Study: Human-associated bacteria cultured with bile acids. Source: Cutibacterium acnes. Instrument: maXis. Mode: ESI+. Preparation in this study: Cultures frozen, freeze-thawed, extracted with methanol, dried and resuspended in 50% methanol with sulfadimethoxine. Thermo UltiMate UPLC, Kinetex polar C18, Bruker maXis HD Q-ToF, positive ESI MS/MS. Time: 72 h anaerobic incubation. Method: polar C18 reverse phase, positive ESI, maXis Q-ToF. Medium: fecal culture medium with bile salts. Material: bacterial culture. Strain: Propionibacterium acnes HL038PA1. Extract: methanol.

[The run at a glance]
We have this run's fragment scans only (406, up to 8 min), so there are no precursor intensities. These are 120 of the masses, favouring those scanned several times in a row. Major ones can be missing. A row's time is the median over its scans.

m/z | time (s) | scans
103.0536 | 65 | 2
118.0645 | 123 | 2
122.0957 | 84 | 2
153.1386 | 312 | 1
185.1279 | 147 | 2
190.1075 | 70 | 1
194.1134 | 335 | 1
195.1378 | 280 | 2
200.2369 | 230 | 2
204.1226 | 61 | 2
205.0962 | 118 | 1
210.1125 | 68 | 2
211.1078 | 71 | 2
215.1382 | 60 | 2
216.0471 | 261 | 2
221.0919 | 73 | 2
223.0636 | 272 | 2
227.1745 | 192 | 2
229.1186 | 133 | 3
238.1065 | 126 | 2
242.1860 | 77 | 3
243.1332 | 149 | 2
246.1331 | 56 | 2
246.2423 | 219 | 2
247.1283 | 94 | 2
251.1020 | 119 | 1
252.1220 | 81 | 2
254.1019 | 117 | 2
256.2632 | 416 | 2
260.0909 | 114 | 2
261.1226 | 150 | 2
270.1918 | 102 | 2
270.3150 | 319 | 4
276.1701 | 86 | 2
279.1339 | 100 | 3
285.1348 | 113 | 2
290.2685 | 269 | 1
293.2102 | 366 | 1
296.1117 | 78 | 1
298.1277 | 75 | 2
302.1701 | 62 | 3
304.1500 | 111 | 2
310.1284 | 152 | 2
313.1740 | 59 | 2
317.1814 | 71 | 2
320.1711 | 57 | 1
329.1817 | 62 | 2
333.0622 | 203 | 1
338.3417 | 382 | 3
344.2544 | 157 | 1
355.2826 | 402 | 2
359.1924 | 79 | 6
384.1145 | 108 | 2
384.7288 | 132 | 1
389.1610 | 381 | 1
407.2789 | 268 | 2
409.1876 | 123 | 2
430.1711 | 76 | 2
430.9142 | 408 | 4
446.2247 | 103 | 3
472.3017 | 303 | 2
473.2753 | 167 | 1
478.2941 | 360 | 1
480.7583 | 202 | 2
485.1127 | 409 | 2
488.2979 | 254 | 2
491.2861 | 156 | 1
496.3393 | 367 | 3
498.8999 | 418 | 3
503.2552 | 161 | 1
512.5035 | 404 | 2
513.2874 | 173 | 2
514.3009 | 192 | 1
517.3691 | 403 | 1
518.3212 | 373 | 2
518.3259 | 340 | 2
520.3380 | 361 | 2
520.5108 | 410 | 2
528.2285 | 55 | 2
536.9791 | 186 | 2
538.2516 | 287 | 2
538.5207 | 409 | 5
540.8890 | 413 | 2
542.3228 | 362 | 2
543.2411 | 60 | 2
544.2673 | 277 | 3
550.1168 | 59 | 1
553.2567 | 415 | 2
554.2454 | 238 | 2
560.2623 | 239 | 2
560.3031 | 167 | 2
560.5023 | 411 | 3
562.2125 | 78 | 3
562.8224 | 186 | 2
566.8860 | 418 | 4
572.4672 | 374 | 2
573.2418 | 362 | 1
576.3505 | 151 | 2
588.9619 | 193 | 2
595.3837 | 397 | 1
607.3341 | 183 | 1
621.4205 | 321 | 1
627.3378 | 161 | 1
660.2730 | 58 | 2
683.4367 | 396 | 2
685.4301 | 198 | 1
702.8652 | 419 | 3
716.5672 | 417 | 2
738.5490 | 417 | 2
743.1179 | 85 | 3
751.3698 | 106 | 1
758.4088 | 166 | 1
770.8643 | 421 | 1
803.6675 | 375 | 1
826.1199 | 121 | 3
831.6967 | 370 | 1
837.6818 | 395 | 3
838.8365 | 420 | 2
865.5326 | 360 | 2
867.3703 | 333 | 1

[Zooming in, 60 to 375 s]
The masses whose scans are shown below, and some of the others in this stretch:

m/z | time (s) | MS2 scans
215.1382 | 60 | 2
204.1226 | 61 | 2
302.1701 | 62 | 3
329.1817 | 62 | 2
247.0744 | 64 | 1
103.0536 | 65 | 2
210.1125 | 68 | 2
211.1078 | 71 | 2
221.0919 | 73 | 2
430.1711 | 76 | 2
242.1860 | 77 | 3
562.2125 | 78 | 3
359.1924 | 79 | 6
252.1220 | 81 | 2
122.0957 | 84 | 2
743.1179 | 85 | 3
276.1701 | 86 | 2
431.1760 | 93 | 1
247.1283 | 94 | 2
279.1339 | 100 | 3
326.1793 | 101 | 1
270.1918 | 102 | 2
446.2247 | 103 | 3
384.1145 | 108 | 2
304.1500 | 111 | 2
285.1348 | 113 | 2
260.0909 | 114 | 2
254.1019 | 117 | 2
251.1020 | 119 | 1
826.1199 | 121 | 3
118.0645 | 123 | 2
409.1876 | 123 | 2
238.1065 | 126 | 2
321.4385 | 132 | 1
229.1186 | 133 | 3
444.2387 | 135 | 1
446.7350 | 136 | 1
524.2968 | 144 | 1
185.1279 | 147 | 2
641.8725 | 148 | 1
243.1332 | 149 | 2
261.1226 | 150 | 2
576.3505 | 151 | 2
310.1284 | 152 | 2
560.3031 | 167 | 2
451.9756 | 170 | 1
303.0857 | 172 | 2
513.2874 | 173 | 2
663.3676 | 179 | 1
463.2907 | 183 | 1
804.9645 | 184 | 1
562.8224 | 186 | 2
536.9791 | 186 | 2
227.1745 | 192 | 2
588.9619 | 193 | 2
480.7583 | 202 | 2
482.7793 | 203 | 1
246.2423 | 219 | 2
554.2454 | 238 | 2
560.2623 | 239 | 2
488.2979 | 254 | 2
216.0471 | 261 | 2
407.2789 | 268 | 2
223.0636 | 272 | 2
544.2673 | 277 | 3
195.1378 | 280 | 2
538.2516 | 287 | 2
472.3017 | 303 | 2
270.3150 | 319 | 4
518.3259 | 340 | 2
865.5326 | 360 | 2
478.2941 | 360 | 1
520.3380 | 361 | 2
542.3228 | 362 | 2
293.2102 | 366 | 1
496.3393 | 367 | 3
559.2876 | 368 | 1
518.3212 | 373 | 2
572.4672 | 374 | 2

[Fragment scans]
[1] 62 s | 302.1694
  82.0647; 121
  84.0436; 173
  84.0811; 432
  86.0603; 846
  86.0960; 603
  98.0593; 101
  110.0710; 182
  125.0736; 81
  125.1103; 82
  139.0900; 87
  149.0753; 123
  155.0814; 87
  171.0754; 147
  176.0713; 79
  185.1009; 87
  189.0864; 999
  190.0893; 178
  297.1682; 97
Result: Ion C13H24N3O5+, likely [M+H]+ of C13H23N3O5; structure open. This scan alone may not settle the call. (p = 0.73).
Annotated peaks:
  189.0864 = C7H13N2O4+
  176.0713 = C10H10NO2+
  171.0754 = C7H11N2O3+
  155.0814 = C7H11N2O2+
  110.0710 = C5H8N3+
  98.0593 = C5H8NO+
  86.0960 = C5H12N+
  86.0603 = C4H8NO+
  84.0811 = C5H10N+
  84.0436 = C4H6NO+
  82.0647 = C5H8N+

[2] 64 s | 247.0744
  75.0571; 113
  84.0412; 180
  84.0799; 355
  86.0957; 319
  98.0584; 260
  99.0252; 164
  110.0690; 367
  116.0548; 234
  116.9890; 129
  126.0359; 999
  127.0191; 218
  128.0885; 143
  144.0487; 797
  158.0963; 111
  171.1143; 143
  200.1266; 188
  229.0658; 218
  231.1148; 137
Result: Tentative composition C9H15N2O4S+. This scan alone may not settle the call.

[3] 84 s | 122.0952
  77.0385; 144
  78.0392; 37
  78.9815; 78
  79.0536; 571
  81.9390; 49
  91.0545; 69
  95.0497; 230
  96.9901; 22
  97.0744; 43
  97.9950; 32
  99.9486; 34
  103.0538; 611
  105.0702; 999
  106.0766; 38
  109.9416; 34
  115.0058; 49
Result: Small ions: 105.0702 C8H9+, 91.0545 C7H7+, 79.0536 C6H7+, 77.0385 C6H5+. No confident formula. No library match.

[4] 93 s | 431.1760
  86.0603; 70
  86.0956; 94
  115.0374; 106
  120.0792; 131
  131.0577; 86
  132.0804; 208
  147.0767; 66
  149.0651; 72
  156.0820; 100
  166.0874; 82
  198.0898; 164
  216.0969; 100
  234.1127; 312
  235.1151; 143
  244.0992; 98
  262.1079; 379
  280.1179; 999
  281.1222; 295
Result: Tentative composition C19H28NO10+. The selected precursor is its M+1 isotope peak. (p = 0.66)

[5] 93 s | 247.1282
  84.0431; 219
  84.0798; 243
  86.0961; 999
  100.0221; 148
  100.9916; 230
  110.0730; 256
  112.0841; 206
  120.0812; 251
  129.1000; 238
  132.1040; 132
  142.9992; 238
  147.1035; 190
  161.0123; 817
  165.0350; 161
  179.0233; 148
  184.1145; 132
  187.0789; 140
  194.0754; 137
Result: Ion formula C10H19N2O5+; adduct and structure open. This scan alone may not settle the call. Some main peaks are unassigned, so the spectrum may be mixed.

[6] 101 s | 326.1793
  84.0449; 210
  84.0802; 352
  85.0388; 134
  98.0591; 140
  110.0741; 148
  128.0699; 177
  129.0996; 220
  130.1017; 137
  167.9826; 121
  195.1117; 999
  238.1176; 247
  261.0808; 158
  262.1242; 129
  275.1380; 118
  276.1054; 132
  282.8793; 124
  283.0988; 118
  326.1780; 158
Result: Small ions: 85.0388 C3H5N2O+, 84.0802 C5H10N+, 84.0449 C4H6NO+. No confident formula. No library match.

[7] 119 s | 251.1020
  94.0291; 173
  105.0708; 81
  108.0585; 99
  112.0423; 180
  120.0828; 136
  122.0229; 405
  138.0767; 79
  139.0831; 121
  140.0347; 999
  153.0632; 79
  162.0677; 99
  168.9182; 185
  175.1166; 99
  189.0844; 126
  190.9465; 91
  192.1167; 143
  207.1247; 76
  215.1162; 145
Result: Tentative composition C12H15N2O4+. (p = 0.54).
Annotated peaks:
  140.0347 = C6H6NO3+
  122.0229 = C6H4NO2+
  94.0291 = C5H4NO+

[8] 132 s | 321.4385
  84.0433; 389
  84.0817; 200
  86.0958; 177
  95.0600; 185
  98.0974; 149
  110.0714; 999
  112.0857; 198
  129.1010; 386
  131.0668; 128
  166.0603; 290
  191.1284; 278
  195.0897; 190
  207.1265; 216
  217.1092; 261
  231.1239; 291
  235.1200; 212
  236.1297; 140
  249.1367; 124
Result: Small ions: 95.0600 C5H7N2+, 86.0958 C5H12N+. No confident formula. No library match.

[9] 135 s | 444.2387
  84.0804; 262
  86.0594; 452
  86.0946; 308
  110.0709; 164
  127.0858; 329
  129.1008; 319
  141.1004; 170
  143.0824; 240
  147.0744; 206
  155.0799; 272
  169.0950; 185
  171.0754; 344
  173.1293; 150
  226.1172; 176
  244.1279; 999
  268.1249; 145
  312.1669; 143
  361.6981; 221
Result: Small ions: 171.0754 C7H11N2O3+, 110.0709 C5H8N3+, 86.0594 C4H8NO+, 84.0804 C5H10N+. No confident formula. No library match.

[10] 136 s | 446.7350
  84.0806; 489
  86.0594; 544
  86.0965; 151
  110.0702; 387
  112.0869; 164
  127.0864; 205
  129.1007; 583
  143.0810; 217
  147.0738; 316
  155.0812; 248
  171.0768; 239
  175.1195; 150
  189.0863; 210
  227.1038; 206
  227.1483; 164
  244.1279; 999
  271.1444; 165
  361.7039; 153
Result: Small ions: 143.0810 C6H11N2O2+, 110.0702 C5H8N3+, 86.0965 C5H12N+, 86.0594 C4H8NO+, 84.0806 C5H10N+. No confident formula. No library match.

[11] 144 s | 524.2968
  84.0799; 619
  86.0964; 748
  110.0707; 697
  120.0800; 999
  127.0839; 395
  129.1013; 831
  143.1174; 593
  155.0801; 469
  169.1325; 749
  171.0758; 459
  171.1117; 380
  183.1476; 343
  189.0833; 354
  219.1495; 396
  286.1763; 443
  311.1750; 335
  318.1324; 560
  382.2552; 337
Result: Small ions: 171.0758 C7H11N2O3+, 120.0800 C8H10N+, 110.0707 C5H8N3+, 86.0964 C5H12N+, 84.0799 C5H10N+. No confident formula. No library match.

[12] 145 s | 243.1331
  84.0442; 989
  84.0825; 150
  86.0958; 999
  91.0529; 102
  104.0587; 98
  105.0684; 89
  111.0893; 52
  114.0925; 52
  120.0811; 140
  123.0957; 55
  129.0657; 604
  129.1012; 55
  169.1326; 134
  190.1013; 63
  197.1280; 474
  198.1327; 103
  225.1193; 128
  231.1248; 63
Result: Ion C11H19N2O4+, likely [M+H]+ of C11H18N2O4; structure open. (p = 0.78).
Annotated peaks:
  197.1280 = C10H17N2O2+
  169.1326 = C9H17N2O+
  129.1012 = C6H13N2O+
  129.0657 = C5H9N2O2+
  120.0811 = C8H10N+
  86.0958 = C5H12N+
  84.0442 = C4H6NO+
Possible structures for C11H18N2O4 [M+H]+ (probability):
  0.07 3-(5-butan-2-yl-3,6-dioxopiperazin-2-yl)propanoic acid, CCC(C)C1NC(=O)C(CCC(=O)O)NC1=O
  0.06 PyroglutamylIsoleucine, CCC(C)C(NC(=O)C1CCC(=O)N1)C(=O)O
  0.05 Pyroglutamylleucine, CC(C)CC(NC(=O)C1CCC(=O)N1)C(=O)O
  0.82 none of these

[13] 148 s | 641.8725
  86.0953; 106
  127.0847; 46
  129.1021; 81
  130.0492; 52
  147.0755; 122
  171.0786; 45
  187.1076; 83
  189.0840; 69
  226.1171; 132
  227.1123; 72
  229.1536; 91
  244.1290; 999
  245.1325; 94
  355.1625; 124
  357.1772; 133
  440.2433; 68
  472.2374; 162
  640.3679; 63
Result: Small ions: 147.0755 C5H11N2O3+, 130.0492 C5H8NO3+. No confident formula. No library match.

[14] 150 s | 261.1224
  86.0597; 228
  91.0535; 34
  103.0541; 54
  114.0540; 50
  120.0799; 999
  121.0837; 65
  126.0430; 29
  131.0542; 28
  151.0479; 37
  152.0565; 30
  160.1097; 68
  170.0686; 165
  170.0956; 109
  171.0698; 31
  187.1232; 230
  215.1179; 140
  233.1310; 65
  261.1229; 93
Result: Tentatively cyclo(Phe-4-Hyp), O=C1C(Cc2ccccc2)N=C(O)C2CC(O)CN12 (C14H16N2O3, [M+H]+). (p = 0.54). Class: Carboxylic acids and derivatives.
Annotated peaks:
  261.1229 = precursor
  215.1179 = C13H15N2O+
  187.1232 = C12H15N2+
  170.0956 = C12H12N+
  170.0686 = C7H10N2O3+•
  120.0799 = C8H10N+
  114.0540 = C5H8NO2+
  103.0541 = C8H7+
  86.0597 = C4H8NO+
Possible structures for C14H16N2O3 [M+H]+ (probability):
  0.54 cyclo(Phe-4-Hyp), O=C1C(Cc2ccccc2)N=C(O)C2CC(O)CN12
  0.12 cyclo(-L-Phe-D-6-Hyp), O=C1C(Cc2ccccc2)N=C(O)C2(O)CCCN12
  0.07 3S-hydroxylcyclo(S-Pro-S-Phe), O=C1NC(Cc2ccccc2)C(=O)N2C(O)CCC12
  0.04 O=C1NC(Cc2ccccc2)C(=O)N2CCC(O)C12
  0.23 none of these

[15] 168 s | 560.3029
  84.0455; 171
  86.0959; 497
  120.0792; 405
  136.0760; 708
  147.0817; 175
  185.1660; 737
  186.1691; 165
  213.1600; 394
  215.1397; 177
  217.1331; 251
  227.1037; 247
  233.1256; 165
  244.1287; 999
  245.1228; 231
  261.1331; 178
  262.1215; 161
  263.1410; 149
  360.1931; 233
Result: Small ions: 136.0760 C8H10NO+, 86.0959 C5H12N+. No confident formula. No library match.

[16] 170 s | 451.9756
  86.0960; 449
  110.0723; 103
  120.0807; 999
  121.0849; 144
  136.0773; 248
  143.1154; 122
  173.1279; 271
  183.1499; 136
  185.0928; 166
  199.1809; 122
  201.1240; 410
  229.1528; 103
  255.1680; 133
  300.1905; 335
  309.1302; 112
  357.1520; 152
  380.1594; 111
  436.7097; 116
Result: Small ions: 120.0807 C8H10N+, 86.0960 C5H12N+. No confident formula. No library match.

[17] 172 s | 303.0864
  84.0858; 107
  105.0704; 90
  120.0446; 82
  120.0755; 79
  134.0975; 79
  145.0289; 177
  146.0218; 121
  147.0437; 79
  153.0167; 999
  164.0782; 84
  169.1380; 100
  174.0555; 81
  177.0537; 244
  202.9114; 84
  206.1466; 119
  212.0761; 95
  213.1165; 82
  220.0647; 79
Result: Ion formula C16H15O6+; adduct and structure open. Some main peaks are unassigned, so the spectrum may be mixed.

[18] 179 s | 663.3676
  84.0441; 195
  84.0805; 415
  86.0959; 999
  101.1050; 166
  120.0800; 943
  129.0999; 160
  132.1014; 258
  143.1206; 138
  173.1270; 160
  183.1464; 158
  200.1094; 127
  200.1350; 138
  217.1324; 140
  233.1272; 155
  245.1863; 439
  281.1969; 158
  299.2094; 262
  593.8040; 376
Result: Small ions: 120.0800 C8H10N+, 86.0959 C5H12N+, 84.0805 C5H10N+, 84.0441 C4H6NO+. No confident formula. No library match.

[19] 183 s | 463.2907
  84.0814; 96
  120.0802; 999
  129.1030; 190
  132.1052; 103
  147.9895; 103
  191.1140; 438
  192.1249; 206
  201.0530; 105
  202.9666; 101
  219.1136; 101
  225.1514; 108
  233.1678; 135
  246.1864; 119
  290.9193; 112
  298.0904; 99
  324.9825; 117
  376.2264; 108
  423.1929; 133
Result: Ion C24H39N4O5+, likely [M+H]+ of C24H38N4O5; structure open. This scan alone may not settle the call. (p = 0.71).
Annotated peaks:
  376.2264 = C23H28N4O+•
  246.1864 = C16H24NO+
  225.1514 = C16H19N+•
  219.1136 = C12H15N2O2+
  201.0530 = C10H7N3O2+•
  192.1249 = C11H16N2O+•
  191.1140 = C6H15N4O3+
  129.1030 = C6H13N2O+
  120.0802 = C8H10N+
  84.0814 = C5H10N+

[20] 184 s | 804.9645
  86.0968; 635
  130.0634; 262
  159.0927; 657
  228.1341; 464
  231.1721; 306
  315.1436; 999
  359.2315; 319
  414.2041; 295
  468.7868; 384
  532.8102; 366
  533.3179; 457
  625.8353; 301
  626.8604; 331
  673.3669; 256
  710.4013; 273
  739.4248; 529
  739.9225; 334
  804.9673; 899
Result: Small ions: 86.0968 C5H12N+. No confident formula. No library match.

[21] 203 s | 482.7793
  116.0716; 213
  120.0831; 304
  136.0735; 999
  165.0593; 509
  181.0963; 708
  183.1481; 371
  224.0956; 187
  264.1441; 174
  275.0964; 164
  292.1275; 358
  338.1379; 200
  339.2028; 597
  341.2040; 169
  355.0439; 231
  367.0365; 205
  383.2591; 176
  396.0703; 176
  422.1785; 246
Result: No confident formula. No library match.

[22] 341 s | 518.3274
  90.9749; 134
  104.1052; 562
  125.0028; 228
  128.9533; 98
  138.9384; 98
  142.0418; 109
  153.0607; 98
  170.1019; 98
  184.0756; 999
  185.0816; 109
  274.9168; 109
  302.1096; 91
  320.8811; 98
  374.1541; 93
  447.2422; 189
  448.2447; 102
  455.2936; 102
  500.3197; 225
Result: A weak lead: LPC 18:3, C26H48NO7P, [M+H]+. This scan alone may not settle the call. (p = 0.52).
Annotated peaks:
  455.2936 = C25H44O5P+
  448.2447 = C21H39NO7P+
  184.0756 = C12H10NO+

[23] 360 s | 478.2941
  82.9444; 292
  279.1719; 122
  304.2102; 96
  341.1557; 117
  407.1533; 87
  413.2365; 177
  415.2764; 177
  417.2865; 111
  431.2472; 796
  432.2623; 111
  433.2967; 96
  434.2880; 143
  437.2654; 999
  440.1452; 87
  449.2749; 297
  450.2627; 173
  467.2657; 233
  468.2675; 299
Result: Ion formula C23H45NO7P+; adduct and structure open. This scan alone may not settle the call.

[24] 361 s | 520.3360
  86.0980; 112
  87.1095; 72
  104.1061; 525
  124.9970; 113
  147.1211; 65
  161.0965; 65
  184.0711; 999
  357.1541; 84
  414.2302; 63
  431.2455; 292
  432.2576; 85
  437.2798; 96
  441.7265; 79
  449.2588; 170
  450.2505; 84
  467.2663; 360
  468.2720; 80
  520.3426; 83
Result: Small ions: 104.1061 C5H14NO+. No confident formula. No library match.

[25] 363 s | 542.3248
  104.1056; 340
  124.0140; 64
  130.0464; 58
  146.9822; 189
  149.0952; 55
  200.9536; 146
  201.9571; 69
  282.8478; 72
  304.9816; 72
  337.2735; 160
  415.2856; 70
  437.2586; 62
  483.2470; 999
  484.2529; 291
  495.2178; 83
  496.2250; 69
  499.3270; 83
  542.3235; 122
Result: Probably LPC 18:2, C26H50NO7P, as [M+Na]+. Another ion of the same compound would help confirm this. (p = 0.80).
Annotated peaks:
  542.3235 = precursor
  483.2470 = C23H41NaO7P+
  337.2735 = C21H37O3+
  149.0952 = C10H13O+
  146.9822 = C2H5NaO4P+
  130.0464 = C3H9NNaO3+

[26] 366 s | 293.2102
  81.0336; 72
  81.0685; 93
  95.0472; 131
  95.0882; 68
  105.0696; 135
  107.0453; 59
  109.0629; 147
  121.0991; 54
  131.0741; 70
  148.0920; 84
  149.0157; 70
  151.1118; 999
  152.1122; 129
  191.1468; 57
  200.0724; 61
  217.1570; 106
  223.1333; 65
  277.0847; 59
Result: Ion C18H29O3+, likely [M+H]+ of C18H28O3; structure open. This scan alone may not settle the call. (p = 0.72).
Annotated peaks:
  223.1333 = C13H19O3+
  151.1118 = C10H15O+
  105.0696 = C8H9+
  81.0336 = C5H5O+

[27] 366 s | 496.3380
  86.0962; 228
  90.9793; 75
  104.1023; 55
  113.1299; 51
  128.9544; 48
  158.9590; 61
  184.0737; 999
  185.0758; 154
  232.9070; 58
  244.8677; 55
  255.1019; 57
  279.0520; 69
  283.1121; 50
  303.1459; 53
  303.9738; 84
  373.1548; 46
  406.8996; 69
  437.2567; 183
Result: Tentative composition C24H51NO7P+. (p = 0.84). Class: Glycerophospholipids.
Annotated peaks:
  184.0737 = C5H15NO4P+
  86.0962 = C5H12N+

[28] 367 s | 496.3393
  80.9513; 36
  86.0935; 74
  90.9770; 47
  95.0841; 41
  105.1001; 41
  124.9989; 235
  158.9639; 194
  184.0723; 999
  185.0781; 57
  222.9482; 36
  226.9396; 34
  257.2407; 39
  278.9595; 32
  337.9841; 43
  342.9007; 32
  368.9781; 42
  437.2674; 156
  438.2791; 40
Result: Ion formula C24H51NO7P+; adduct and structure open. (p = 0.98). Class: Glycerophospholipids. This scan alone may not settle the call.
Annotated peaks:
  437.2674 = C21H42O7P+
  184.0723 = C5H15NO4P+
  124.9989 = C2H6O4P+

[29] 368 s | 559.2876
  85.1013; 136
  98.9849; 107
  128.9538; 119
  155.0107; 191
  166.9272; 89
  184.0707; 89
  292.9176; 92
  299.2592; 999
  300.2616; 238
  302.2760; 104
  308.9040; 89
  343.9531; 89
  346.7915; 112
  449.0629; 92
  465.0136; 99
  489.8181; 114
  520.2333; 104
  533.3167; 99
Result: A weak lead: LPI 15:0, C24H47O12P, [M+H]+. (p = 0.59).
Annotated peaks:
  299.2592 = C18H35O3+
  155.0107 = C3H8O5P+
  98.9849 = H4O4P+
  85.1013 = C6H13+

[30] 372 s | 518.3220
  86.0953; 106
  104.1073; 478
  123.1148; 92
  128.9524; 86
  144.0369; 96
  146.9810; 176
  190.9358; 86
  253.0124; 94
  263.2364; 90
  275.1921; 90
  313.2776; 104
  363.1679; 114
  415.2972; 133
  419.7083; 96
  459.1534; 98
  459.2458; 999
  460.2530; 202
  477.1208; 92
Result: A weak lead: LPC 16:0, C24H50NO7P, [M+Na]+. (p = 0.68).
Annotated peaks:
  459.2458 = C21H41NaO7P+
  415.2972 = C23H44O4P+
  313.2776 = C22H35N+•
  263.2364 = C18H31O+
  146.9810 = C2H5NaO4P+
  104.1073 = C5H14NO+

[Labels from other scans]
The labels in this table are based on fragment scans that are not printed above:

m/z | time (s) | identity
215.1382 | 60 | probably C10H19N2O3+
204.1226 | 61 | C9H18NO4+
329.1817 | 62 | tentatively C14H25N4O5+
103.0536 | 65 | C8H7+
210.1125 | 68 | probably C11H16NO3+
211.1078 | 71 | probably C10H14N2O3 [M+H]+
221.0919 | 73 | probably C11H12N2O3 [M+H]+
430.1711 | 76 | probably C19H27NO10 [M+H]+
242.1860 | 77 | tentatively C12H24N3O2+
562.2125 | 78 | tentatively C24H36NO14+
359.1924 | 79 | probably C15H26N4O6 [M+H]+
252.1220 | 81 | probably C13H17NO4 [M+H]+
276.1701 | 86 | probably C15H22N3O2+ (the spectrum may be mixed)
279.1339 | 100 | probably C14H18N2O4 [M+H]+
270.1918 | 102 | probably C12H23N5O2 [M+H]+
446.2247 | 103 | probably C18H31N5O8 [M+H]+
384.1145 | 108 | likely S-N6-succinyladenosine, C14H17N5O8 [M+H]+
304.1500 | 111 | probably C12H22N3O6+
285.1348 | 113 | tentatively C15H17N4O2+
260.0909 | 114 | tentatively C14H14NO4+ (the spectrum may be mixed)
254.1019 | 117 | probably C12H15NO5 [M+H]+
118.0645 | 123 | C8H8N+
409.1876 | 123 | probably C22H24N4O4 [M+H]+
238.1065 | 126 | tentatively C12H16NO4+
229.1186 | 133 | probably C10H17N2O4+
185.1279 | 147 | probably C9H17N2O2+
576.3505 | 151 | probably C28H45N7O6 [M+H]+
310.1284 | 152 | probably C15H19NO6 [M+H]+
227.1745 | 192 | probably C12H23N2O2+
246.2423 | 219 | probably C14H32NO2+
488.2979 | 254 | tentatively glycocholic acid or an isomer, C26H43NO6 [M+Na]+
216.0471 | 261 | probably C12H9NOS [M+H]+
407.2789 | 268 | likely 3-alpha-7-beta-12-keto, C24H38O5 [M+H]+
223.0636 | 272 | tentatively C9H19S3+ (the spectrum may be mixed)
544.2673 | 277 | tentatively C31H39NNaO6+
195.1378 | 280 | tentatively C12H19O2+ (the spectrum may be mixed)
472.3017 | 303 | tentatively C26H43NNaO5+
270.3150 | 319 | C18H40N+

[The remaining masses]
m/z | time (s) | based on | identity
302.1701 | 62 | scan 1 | probably C13H23N3O5 [M+H]+
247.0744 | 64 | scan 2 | tentatively C9H15N2O4S+
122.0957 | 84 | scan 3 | unassigned
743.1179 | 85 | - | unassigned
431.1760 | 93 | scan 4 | perhaps an isotope peak of C19H28NO10+
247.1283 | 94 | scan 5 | probably C10H19N2O5+ (the spectrum may be mixed)
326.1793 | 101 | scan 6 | unassigned
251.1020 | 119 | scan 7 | tentatively C12H15N2O4+
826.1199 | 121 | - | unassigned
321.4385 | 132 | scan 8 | unassigned
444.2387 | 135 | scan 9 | unassigned
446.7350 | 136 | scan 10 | unassigned
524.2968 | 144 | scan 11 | unassigned
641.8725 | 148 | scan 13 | unassigned
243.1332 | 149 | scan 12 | probably C11H18N2O4 [M+H]+
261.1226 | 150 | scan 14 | tentatively cyclo(Phe-4-Hyp), C14H16N2O3 [M+H]+
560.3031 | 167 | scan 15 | unassigned
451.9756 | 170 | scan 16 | unassigned
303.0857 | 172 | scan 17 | probably C16H15O6+ (the spectrum may be mixed)
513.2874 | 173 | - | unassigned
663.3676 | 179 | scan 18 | unassigned
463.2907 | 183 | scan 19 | probably C24H38N4O5 [M+H]+
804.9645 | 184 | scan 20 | unassigned
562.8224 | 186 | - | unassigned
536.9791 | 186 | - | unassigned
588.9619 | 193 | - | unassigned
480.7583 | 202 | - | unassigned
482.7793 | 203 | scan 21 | unassigned
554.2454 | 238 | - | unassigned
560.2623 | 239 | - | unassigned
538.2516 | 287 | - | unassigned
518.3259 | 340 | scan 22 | tentatively LPC 18:3, C26H48NO7P [M+H]+
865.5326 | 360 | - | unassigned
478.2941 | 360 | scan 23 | probably C23H45NO7P+
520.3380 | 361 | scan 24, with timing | probably [M+H]+ of the molecule that gives 542.3228 (likely LPC 18:2)
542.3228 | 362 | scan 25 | likely LPC 18:2, C26H50NO7P [M+Na]+
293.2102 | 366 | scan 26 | probably C18H28O3 [M+H]+
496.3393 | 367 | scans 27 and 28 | tentatively C24H51NO7P+
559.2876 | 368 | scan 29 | tentatively LPI 15:0, C24H47O12P [M+H]+
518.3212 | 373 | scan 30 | tentatively LPC 16:0, C24H50NO7P [M+Na]+
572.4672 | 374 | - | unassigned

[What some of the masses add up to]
- At 362 s, 2 masses probably come from one molecule, likely LPC 18:2 (C26H50NO7P): 542.3228 [M+Na]+ and 520.3380 [M+H]+.